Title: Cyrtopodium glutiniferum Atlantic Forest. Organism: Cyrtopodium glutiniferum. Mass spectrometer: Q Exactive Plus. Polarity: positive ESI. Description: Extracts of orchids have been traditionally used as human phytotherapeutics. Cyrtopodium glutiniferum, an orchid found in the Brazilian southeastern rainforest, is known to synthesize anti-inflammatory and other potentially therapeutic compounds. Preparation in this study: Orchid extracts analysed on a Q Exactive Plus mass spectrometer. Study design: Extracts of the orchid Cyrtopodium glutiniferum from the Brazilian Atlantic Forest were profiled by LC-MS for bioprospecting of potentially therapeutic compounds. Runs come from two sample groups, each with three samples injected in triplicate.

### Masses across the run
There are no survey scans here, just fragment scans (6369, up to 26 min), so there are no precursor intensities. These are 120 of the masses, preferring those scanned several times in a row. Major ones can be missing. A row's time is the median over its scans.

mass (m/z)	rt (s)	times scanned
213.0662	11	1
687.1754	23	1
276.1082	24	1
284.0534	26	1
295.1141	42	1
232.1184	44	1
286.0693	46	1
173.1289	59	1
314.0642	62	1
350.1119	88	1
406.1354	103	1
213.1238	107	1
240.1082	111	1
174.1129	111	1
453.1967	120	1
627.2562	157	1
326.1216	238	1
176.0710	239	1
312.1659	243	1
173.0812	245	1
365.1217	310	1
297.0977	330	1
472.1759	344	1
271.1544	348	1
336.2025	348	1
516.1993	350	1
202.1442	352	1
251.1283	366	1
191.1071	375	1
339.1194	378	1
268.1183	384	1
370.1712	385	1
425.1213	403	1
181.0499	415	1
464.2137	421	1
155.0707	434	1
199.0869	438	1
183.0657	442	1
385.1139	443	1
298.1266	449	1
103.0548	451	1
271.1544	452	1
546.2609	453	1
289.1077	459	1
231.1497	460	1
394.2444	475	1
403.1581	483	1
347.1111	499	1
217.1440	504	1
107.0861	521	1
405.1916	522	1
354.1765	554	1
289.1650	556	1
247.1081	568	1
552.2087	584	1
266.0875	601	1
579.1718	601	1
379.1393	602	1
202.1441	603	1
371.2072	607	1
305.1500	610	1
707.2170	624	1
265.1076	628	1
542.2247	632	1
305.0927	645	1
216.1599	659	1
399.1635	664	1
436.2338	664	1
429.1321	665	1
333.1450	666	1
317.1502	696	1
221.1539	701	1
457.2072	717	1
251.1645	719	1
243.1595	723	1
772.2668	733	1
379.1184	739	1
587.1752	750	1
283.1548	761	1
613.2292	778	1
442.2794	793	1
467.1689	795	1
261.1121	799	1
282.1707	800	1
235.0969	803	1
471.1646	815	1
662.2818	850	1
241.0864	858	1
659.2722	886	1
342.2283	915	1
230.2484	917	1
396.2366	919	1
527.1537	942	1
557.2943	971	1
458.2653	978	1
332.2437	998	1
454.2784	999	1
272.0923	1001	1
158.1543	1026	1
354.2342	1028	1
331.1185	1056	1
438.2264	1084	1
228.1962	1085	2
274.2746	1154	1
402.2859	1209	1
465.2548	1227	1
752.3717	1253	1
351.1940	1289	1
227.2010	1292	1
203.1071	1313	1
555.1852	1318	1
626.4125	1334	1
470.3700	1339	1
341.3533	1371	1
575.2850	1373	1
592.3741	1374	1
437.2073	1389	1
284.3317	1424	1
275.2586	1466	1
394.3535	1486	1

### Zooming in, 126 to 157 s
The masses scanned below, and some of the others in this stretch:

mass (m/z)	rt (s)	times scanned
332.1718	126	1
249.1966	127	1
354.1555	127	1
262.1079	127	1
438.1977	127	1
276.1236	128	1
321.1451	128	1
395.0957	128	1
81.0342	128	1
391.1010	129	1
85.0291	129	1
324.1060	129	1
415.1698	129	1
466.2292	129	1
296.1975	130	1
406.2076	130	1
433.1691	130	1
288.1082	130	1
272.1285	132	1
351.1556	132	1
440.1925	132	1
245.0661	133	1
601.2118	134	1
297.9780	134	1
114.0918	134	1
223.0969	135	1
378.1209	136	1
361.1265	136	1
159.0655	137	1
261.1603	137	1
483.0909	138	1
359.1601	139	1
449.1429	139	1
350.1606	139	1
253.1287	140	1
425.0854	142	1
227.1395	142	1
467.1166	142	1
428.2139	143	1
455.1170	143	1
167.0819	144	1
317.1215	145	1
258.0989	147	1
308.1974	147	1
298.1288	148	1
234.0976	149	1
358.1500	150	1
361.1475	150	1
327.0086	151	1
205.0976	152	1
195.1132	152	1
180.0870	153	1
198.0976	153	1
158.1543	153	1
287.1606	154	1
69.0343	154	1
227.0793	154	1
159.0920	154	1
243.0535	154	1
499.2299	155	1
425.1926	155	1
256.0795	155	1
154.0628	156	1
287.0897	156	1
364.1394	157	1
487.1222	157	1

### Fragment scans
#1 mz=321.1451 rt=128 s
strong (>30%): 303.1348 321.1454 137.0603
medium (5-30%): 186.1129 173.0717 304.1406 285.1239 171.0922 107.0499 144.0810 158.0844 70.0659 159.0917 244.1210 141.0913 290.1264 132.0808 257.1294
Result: Likely formula C16H20N2O5 ([M+H]+, ion C16H21N2O5+). This scan alone may not settle the call. (p = 0.75).
Annotated peaks: 321.1454: C16H21N2O5+ (precursor) | 303.1348: C16H19N2O4+ (H2O lost) | 285.1239: C16H17N2O3+ (2 H2O lost) | 257.1294: C15H17N2O2+ (CH2O2 + H2O lost) | 244.1210: C14H16N2O2+• | 186.1129: C9H16NO3+ | 173.0717: C10H9N2O+ | 171.0922: C11H11N2+ | 159.0917: C10H11N2+ | 158.0844: C10H10N2+• | 144.0810: C10H10N+ | 141.0913: C8H13O2+ | 137.0603: C8H9O2+ | 132.0808: C9H10N+ | 107.0499: C7H7O+ | 70.0659: C4H8N+

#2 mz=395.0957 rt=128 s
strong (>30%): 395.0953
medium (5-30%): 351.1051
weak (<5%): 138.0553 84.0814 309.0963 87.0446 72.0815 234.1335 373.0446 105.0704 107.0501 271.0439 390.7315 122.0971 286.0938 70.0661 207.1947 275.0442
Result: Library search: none. No formula scored well. Losses from the precursor: C3H2O3 to 309.0963. Fragments with one fitting formula: 138.0553 C7H8NO2+, 122.0971 C8H12N+, 107.0501 C7H7O+, 105.0704 C8H9+, 87.0446 C4H7O2+, 84.0814 C5H10N+, 72.0815 C4H10N+. Often a marker: 84.0814 (lysine or pipecolate immonium); isomers are possible.

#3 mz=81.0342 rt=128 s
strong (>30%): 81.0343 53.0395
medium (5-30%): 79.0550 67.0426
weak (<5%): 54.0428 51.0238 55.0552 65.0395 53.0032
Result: Ion formula probably C5H5O+. (p = 0.75).
Annotated peaks: 81.0343: C5H5O+ (precursor) | 53.0395: C4H5+ (CO lost) | 51.0238: C4H3+ (CH2O lost)

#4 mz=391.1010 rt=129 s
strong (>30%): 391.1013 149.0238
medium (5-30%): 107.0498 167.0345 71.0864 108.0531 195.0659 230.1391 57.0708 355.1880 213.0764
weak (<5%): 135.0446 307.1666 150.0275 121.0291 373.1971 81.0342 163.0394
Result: Ion formula probably C14H24KO10+. This ion alone may not settle the call. (p = 0.64).
Annotated peaks: 391.1013: C14H24KO10+ (precursor) | 213.0764: C10H13O5+ | 195.0659: C10H11O4+ | 167.0345: C8H7O4+ | 149.0238: C8H5O3+ | 135.0446: C8H7O2+ | 121.0291: C7H5O2+ | 107.0498: C7H7O+ | 71.0864: C5H11+ | 57.0708: C4H9+

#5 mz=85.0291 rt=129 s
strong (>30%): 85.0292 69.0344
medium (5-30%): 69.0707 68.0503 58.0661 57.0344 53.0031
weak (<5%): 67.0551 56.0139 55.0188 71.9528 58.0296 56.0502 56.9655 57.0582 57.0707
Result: Ion formula probably C4H5O2+.

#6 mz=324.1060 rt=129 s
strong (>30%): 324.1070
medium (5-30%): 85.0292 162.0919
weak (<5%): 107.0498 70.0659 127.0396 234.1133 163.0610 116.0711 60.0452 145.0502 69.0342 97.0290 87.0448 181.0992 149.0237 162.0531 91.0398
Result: Likely formula C13H19NO7 ([M+Na]+, ion C13H19NNaO7+). This ion alone may not settle the call. (p = 0.80).
Annotated peaks: 324.1070: C13H19NNaO7+ (precursor) | 163.0610: C6H11O5+ | 162.0919: C10H12NO+ | 162.0531: C7H9NNaO2+ | 149.0237: C8H5O3+ | 145.0502: C6H9O4+ | 127.0396: C6H7O3+ | 116.0711: C5H10NO2+ | 107.0498: C7H7O+ | 97.0290: C5H5O2+ | 91.0398: C3H7O3+ | 87.0448: C4H7O2+ | 85.0292: C4H5O2+ | 70.0659: C4H8N+ | 69.0342: C4H5O+ | 60.0452: C2H6NO+

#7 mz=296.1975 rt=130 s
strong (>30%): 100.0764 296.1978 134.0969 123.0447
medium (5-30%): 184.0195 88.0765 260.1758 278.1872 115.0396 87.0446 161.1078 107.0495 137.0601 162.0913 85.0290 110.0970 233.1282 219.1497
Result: Ion formula C15H26N3O3+; adduct and structure open. (p = 0.97).
Annotated peaks: 296.1978: C15H26N3O3+ (precursor) | 278.1872: C15H24N3O2+ (H2O lost) | 219.1497: C13H19N2O+ (C2H7NO2 lost) | 162.0913: C10H12NO+ | 161.1078: C10H13N2+ | 137.0601: C8H9O2+ | 134.0969: C9H12N+ | 123.0447: C7H7O2+ | 115.0396: C5H7O3+ | 110.0970: C7H12N+ | 107.0495: C7H7O+ | 100.0764: C5H10NO+ | 88.0765: C4H10NO+ | 87.0446: C4H7O2+ | 85.0290: C4H5O2+

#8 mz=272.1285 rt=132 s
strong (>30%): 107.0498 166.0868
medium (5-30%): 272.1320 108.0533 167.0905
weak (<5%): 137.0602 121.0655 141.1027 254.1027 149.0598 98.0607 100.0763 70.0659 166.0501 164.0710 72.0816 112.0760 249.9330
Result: Likely formula C16H17NO3 ([M+H]+, ion C16H18NO3+). (p = 0.97).
Chance of each structure for C16H17NO3 [M+H]+: Oc1ccc(CN2CCc3cc(O)c(O)cc3C2)cc1 (in silico): 0.09 | 2-[(4-hydroxyphenyl)methylamino]-3-phenylpropanoic acid, O=C(O)C(Cc1ccccc1)NCc1ccc(O)cc1: 0.04 | none of these: 0.87
Annotated peaks: 272.1320: C16H18NO3+ (precursor) | 166.0868: C9H12NO2+ | 137.0602: C8H9O2+ | 121.0655: C8H9O+ | 107.0498: C7H7O+

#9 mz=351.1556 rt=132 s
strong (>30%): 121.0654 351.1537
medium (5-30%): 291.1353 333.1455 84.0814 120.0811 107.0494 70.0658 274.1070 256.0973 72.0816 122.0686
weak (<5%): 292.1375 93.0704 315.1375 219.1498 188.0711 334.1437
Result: Ion formula probably C17H23N2O6+. (p = 0.62).
Annotated peaks: 351.1537: C17H23N2O6+ (precursor) | 333.1455: C17H21N2O5+ (H2O lost) | 291.1353: C15H19N2O4+ (C2H4O2 lost) | 256.0973: C15H14NO3+ | 121.0654: C8H9O+ | 120.0811: C8H10N+ | 107.0494: C7H7O+ | 93.0704: C7H9+ | 84.0814: C5H10N+ | 72.0816: C4H10N+ | 70.0658: C4H8N+

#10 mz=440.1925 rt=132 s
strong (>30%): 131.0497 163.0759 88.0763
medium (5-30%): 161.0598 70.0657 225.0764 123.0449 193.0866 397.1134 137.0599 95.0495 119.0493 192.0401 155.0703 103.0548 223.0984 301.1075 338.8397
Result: Ion formula probably C21H30NO9+. (p = 0.89).
Annotated peaks: 225.0764: C11H13O5+ | 223.0984: C12H15O4+ | 193.0866: C11H13O3+ | 163.0759: C10H11O2+ | 161.0598: C10H9O2+ | 155.0703: C8H11O3+ | 137.0599: C8H9O2+ | 131.0497: C9H7O+ | 123.0449: C7H7O2+ | 119.0493: C8H7O+ | 103.0548: C8H7+ | 95.0495: C6H7O+

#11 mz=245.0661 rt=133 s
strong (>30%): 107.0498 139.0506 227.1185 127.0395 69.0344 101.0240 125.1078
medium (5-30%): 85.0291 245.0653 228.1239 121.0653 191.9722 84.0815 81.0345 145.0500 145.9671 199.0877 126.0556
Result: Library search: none. No formula scored well. Losses from the precursor: C6H8O6 to 69.0344. Fragments with one fitting formula: 145.0500 C6H9O4+, 139.0506 C6H7N2O2+, 127.0395 C6H7O3+, 126.0556 C6H8NO2+, 107.0498 C7H7O+, 101.0240 C4H5O3+, 85.0291 C4H5O2+.

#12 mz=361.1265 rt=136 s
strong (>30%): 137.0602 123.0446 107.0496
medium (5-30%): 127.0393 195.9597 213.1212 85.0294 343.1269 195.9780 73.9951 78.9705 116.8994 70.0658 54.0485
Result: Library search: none. No formula scored well. Fragments with one fitting formula: 127.0393 C6H7O3+, 123.0446 C7H7O2+, 107.0496 C7H7O+, 70.0658 C4H8N+.

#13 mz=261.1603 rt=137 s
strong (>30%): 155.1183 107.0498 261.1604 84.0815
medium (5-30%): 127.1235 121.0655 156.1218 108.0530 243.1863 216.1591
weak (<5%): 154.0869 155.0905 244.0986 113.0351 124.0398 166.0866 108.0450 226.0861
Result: Ion formula C15H21N2O2+; adduct and structure open. (p = 0.93).
Annotated peaks: 261.1604: C15H21N2O2+ (precursor) | 155.1183: C8H15N2O+ | 154.0869: C8H12NO2+ | 127.1235: C7H15N2+ | 124.0398: C6H6NO2+ | 121.0655: C8H9O+ | 113.0351: C4H5N2O2+ | 107.0498: C7H7O+ | 84.0815: C5H10N+

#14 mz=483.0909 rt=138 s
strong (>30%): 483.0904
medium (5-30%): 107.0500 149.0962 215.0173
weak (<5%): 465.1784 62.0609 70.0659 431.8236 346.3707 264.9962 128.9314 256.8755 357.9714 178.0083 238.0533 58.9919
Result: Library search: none. No formula scored well. Fragments with one fitting formula: 107.0500 C7H7O+, 70.0659 C4H8N+. Often a marker: 70.0659 (proline immonium); isomers are possible.

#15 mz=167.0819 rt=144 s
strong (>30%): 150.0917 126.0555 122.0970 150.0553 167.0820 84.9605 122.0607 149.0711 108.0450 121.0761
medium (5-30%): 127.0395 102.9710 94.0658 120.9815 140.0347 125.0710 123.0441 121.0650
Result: Ion formula C8H11N2O2+; adduct and structure open. (p = 1.00).
Annotated peaks: 167.0820: C8H11N2O2+ (precursor) | 150.0553: C8H8NO2+ (NH3 lost) | 149.0711: C8H9N2O+ (H2O lost) | 126.0555: C6H8NO2+ (C2H3N lost) | 125.0710: C6H9N2O+ (C2H2O lost) | 123.0441: C7H7O2+ (CH4N2 lost) | 122.0607: C7H8NO+ (CH3NO lost) | 121.0761: C7H9N2+ (CH2O2 lost) | 108.0450: C6H6NO+ (C2H5NO lost) | 94.0658: C6H8N+ (C2H3NO2 lost)

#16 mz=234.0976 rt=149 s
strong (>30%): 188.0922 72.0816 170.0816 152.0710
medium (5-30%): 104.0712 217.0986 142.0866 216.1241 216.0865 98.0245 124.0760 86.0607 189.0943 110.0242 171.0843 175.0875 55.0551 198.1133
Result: Tentatively CC(C)C(NC(=O)C(O)CC(=O)O)C(=O)O or a related isomer (C9H15NO6, [M+H]+). (p = 0.51).
Chance of each structure for C9H15NO6 [M+H]+: CC(C)C(NC(=O)C(O)CC(=O)O)C(=O)O: 0.33 | CC(C)C(NC(=O)CC(O)C(=O)O)C(=O)O: 0.15 | none of these: 0.52
Annotated peaks: 188.0922: C8H14NO4+ (CH2O2 lost) | 170.0816: C8H12NO3+ (CH2O2 + H2O lost) | 152.0710: C8H10NO2+ | 142.0866: C7H12NO2+ (C2H4O4 lost) | 124.0760: C7H10NO+ | 110.0242: C5H4NO2+ | 104.0712: C4H10NO2+ | 98.0245: C4H4NO2+ | 86.0607: C4H8NO+ | 72.0816: C4H10N+ | 55.0551: C4H7+

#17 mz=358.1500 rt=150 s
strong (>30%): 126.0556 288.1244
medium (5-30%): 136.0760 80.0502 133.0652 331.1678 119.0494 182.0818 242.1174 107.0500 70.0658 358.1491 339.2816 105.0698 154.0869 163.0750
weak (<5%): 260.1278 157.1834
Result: Ion formula probably C16H24NO8+. (p = 0.58).
Chance of each structure for C16H23NO8 [M+H]+: Bakankoside, C=CC1C(OC2OC(CO)C(O)C(O)C2O)OC=C2C(=O)NCCC21: 0.18 | none of these: 0.82
Annotated peaks: 358.1491: C16H24NO8+ (precursor) | 182.0818: C9H12NO3+ | 154.0869: C8H12NO2+ | 136.0760: C8H10NO+ | 133.0652: C9H9O+ | 126.0556: C6H8NO2+ | 119.0494: C8H7O+ | 107.0500: C7H7O+ | 105.0698: C8H9+ | 80.0502: C5H6N+ | 70.0658: C4H8N+

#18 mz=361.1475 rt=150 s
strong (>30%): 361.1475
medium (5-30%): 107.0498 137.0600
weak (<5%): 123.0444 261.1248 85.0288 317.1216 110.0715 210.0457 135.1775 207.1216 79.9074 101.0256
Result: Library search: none. Formula candidates: C20H25O4S+, score 0.45; C14H26NaO9+, score 0.26. Fragments with one fitting formula: 123.0444 C7H7O2+, 110.0715 C5H8N3+, 107.0498 C7H7O+, 85.0288 C4H5O2+. Often a marker: 110.0715 (histidine immonium); isomers are possible.

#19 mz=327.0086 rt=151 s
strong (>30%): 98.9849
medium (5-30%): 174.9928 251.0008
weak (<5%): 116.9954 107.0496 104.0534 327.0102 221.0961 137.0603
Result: Ion formula probably C9H19Cl3O4P+.

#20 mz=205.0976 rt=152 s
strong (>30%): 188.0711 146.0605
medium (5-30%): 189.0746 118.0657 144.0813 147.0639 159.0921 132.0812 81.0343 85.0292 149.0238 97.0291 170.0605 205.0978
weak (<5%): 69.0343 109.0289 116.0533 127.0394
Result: [M+H]+ of Tryptophan (C11H12N2O2); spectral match. NC(Cc1c[nH]c2ccccc12)C(=O)O Alternative with the same formula: O=C(O)CNCc1c[nH]c2ccccc12.
Annotated peaks: 205.0978: C11H13N2O2+ (precursor) | 188.0711: C11H10NO2+ (NH3 lost) | 170.0605: C11H8NO+ (H2O + NH3 lost) | 159.0921: C10H11N2+ (CH2O2 lost) | 146.0605: C9H8NO+ (C2H5NO lost) | 144.0813: C10H10N+ (CH3NO2 lost) | 132.0812: C9H10N+ (C2H3NO2 lost) | 118.0657: C8H8N+ (C3H5NO2 lost)

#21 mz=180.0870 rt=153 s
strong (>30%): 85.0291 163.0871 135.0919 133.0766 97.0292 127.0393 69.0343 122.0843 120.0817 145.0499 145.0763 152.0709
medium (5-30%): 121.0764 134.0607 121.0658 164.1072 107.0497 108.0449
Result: Ion formula probably C6H14NO5+. Some main peaks are unassigned, so the spectrum may be mixed.

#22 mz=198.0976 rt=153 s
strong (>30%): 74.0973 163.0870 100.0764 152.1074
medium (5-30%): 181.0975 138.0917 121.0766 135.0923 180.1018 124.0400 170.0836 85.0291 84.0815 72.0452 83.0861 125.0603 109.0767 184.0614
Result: Ion formula probably C6H16NO6+.

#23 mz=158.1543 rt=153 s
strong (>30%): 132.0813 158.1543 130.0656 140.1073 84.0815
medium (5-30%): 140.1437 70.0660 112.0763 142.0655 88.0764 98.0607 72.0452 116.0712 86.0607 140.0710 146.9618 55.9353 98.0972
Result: Likely formula C9H19NO ([M+H]+, ion C9H20NO+).

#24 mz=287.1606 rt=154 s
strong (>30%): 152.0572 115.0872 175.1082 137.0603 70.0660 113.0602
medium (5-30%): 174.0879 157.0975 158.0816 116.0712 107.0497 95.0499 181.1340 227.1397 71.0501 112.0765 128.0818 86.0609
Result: Likely formula C13H22N2O5 ([M+H]+, ion C13H23N2O5+). (p = 0.98). Likely class: Carboxylic acids and derivatives.
Annotated peaks: 227.1397: C11H19N2O3+ (C2H4O2 lost) | 181.1340: C10H17N2O+ | 175.1082: C7H15N2O3+ | 158.0816: C7H12NO3+ | 157.0975: C7H13N2O2+ | 137.0603: C8H9O2+ | 116.0712: C5H10NO2+ | 115.0872: C5H11N2O+ | 113.0602: C6H9O2+ | 112.0765: C6H10NO+ | 107.0497: C7H7O+ | 95.0499: C6H7O+ | 86.0609: C4H8NO+ | 71.0501: C4H7O+ | 70.0660: C4H8N+

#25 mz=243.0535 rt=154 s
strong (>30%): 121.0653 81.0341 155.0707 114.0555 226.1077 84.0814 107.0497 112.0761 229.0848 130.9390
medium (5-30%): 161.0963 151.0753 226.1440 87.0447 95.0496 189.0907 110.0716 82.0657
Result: Elutes with scan 20, and together they fit one molecule, C11H12N2O2, as [M+H]+ there and [M+K]+ here. [M+K]+ of C11H12N2O2, probably Tryptophan, NC(Cc1c[nH]c2ccccc12)C(=O)O. This ion alone may not settle the call. (p = 0.76).
Annotated peaks: 151.0753: C9H11O2+ (C2HKN2 lost) | 121.0653: C8H9O+ | 114.0555: C5H8NO2+ | 112.0761: C6H10NO+ | 107.0497: C7H7O+ | 95.0496: C6H7O+ | 87.0447: C4H7O2+ | 84.0814: C5H10N+ | 82.0657: C5H8N+ | 81.0341: C5H5O+

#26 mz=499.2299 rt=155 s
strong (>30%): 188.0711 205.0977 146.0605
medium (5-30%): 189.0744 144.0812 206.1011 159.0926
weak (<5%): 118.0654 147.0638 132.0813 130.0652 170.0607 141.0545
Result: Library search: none. No formula scored well. Fragments with one fitting formula: 159.0926 C10H11N2+, 146.0605 C9H8NO+, 144.0812 C10H10N+.

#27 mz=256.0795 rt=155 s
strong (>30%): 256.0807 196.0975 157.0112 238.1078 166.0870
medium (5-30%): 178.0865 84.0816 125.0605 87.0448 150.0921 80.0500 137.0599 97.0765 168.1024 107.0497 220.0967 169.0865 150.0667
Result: Ion formula probably C9H15NNaO6+. This ion alone may not settle the call. (p = 0.62).
Annotated peaks: 256.0807: C9H15NNaO6+ (precursor) | 169.0865: C9H13O3+ (H2NNaO3 lost) | 157.0112: C4H6NaO5+ (C5H9NO lost) | 137.0599: C8H9O2+ | 125.0605: C7H9O2+ | 107.0497: C7H7O+ | 87.0448: C4H7O2+ | 84.0816: C5H10N+ | 80.0500: C5H6N+

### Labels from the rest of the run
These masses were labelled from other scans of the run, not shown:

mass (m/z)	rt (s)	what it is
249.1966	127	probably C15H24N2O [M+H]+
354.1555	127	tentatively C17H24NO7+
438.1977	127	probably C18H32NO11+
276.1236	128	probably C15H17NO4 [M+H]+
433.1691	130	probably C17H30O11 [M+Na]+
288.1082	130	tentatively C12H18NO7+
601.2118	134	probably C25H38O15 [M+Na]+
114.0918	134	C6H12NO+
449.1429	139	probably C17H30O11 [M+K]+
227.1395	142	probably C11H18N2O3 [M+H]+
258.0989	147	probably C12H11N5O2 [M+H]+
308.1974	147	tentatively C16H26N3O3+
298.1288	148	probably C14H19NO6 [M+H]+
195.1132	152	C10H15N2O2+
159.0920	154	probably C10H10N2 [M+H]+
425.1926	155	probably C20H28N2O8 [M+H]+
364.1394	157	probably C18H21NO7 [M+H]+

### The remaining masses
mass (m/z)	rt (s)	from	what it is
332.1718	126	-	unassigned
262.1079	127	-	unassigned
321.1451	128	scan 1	probably C16H20N2O5 [M+H]+
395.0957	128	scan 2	unassigned
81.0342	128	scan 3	tentatively C5H5O+
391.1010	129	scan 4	tentatively C14H24KO10+
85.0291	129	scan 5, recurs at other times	tentatively C4H5O2+ (perhaps background, or a peak's tail)
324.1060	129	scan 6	probably C13H19NO7 [M+Na]+
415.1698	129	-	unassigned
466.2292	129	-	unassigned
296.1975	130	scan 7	C15H26N3O3+
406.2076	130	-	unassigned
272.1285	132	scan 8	probably C16H17NO3 [M+H]+
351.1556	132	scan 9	tentatively C17H23N2O6+
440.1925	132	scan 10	tentatively C21H30NO9+
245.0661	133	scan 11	unassigned
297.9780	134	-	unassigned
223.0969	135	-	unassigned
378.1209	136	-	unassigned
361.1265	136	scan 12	unassigned
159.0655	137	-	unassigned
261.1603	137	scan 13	C15H21N2O2+
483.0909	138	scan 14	unassigned
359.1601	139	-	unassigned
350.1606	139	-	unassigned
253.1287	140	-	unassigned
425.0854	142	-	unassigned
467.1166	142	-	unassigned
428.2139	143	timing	probably [M+NH4]+ of the molecule that gives 449.1429 (C17H30O11)
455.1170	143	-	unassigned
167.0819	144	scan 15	C8H11N2O2+
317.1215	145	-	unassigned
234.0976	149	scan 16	tentatively CC(C)C(NC(=O)C(O)CC(=O)O)C(=O)O or an isomer, C9H15NO6 [M+H]+
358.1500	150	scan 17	tentatively C16H24NO8+
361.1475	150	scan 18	unassigned
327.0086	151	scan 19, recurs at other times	tentatively C9H19Cl3O4P+ (perhaps background, or a peak's tail)
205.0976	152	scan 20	putatively Tryptophan or an isomer, C11H12N2O2 [M+H]+
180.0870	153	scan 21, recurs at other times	tentatively C6H14NO5+ (the spectrum may be mixed) (perhaps background, or a peak's tail)
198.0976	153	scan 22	tentatively C6H16NO6+
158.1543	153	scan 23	probably C9H19NO [M+H]+
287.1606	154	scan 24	probably C13H22N2O5 [M+H]+
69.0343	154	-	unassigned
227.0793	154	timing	probably [M+Na]+ of the molecule that gives 205.0976 (putatively Tryptophan or an isomer)
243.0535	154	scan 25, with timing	probably [M+K]+ of the molecule that gives 205.0976 (putatively Tryptophan or an isomer)
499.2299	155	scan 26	unassigned
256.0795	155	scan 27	tentatively C9H15NNaO6+
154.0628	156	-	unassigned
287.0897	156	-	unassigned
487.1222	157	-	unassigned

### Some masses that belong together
- At 139 s, 2 masses probably come from one molecule, C17H30O11: 449.1429 [M+K]+ and 428.2139 [M+NH4]+.
- At 152 s, 3 masses probably come from one molecule, putatively Tryptophan or an isomer (C11H12N2O2): 205.0976 [M+H]+, 227.0793 [M+Na]+ and 243.0535 [M+K]+.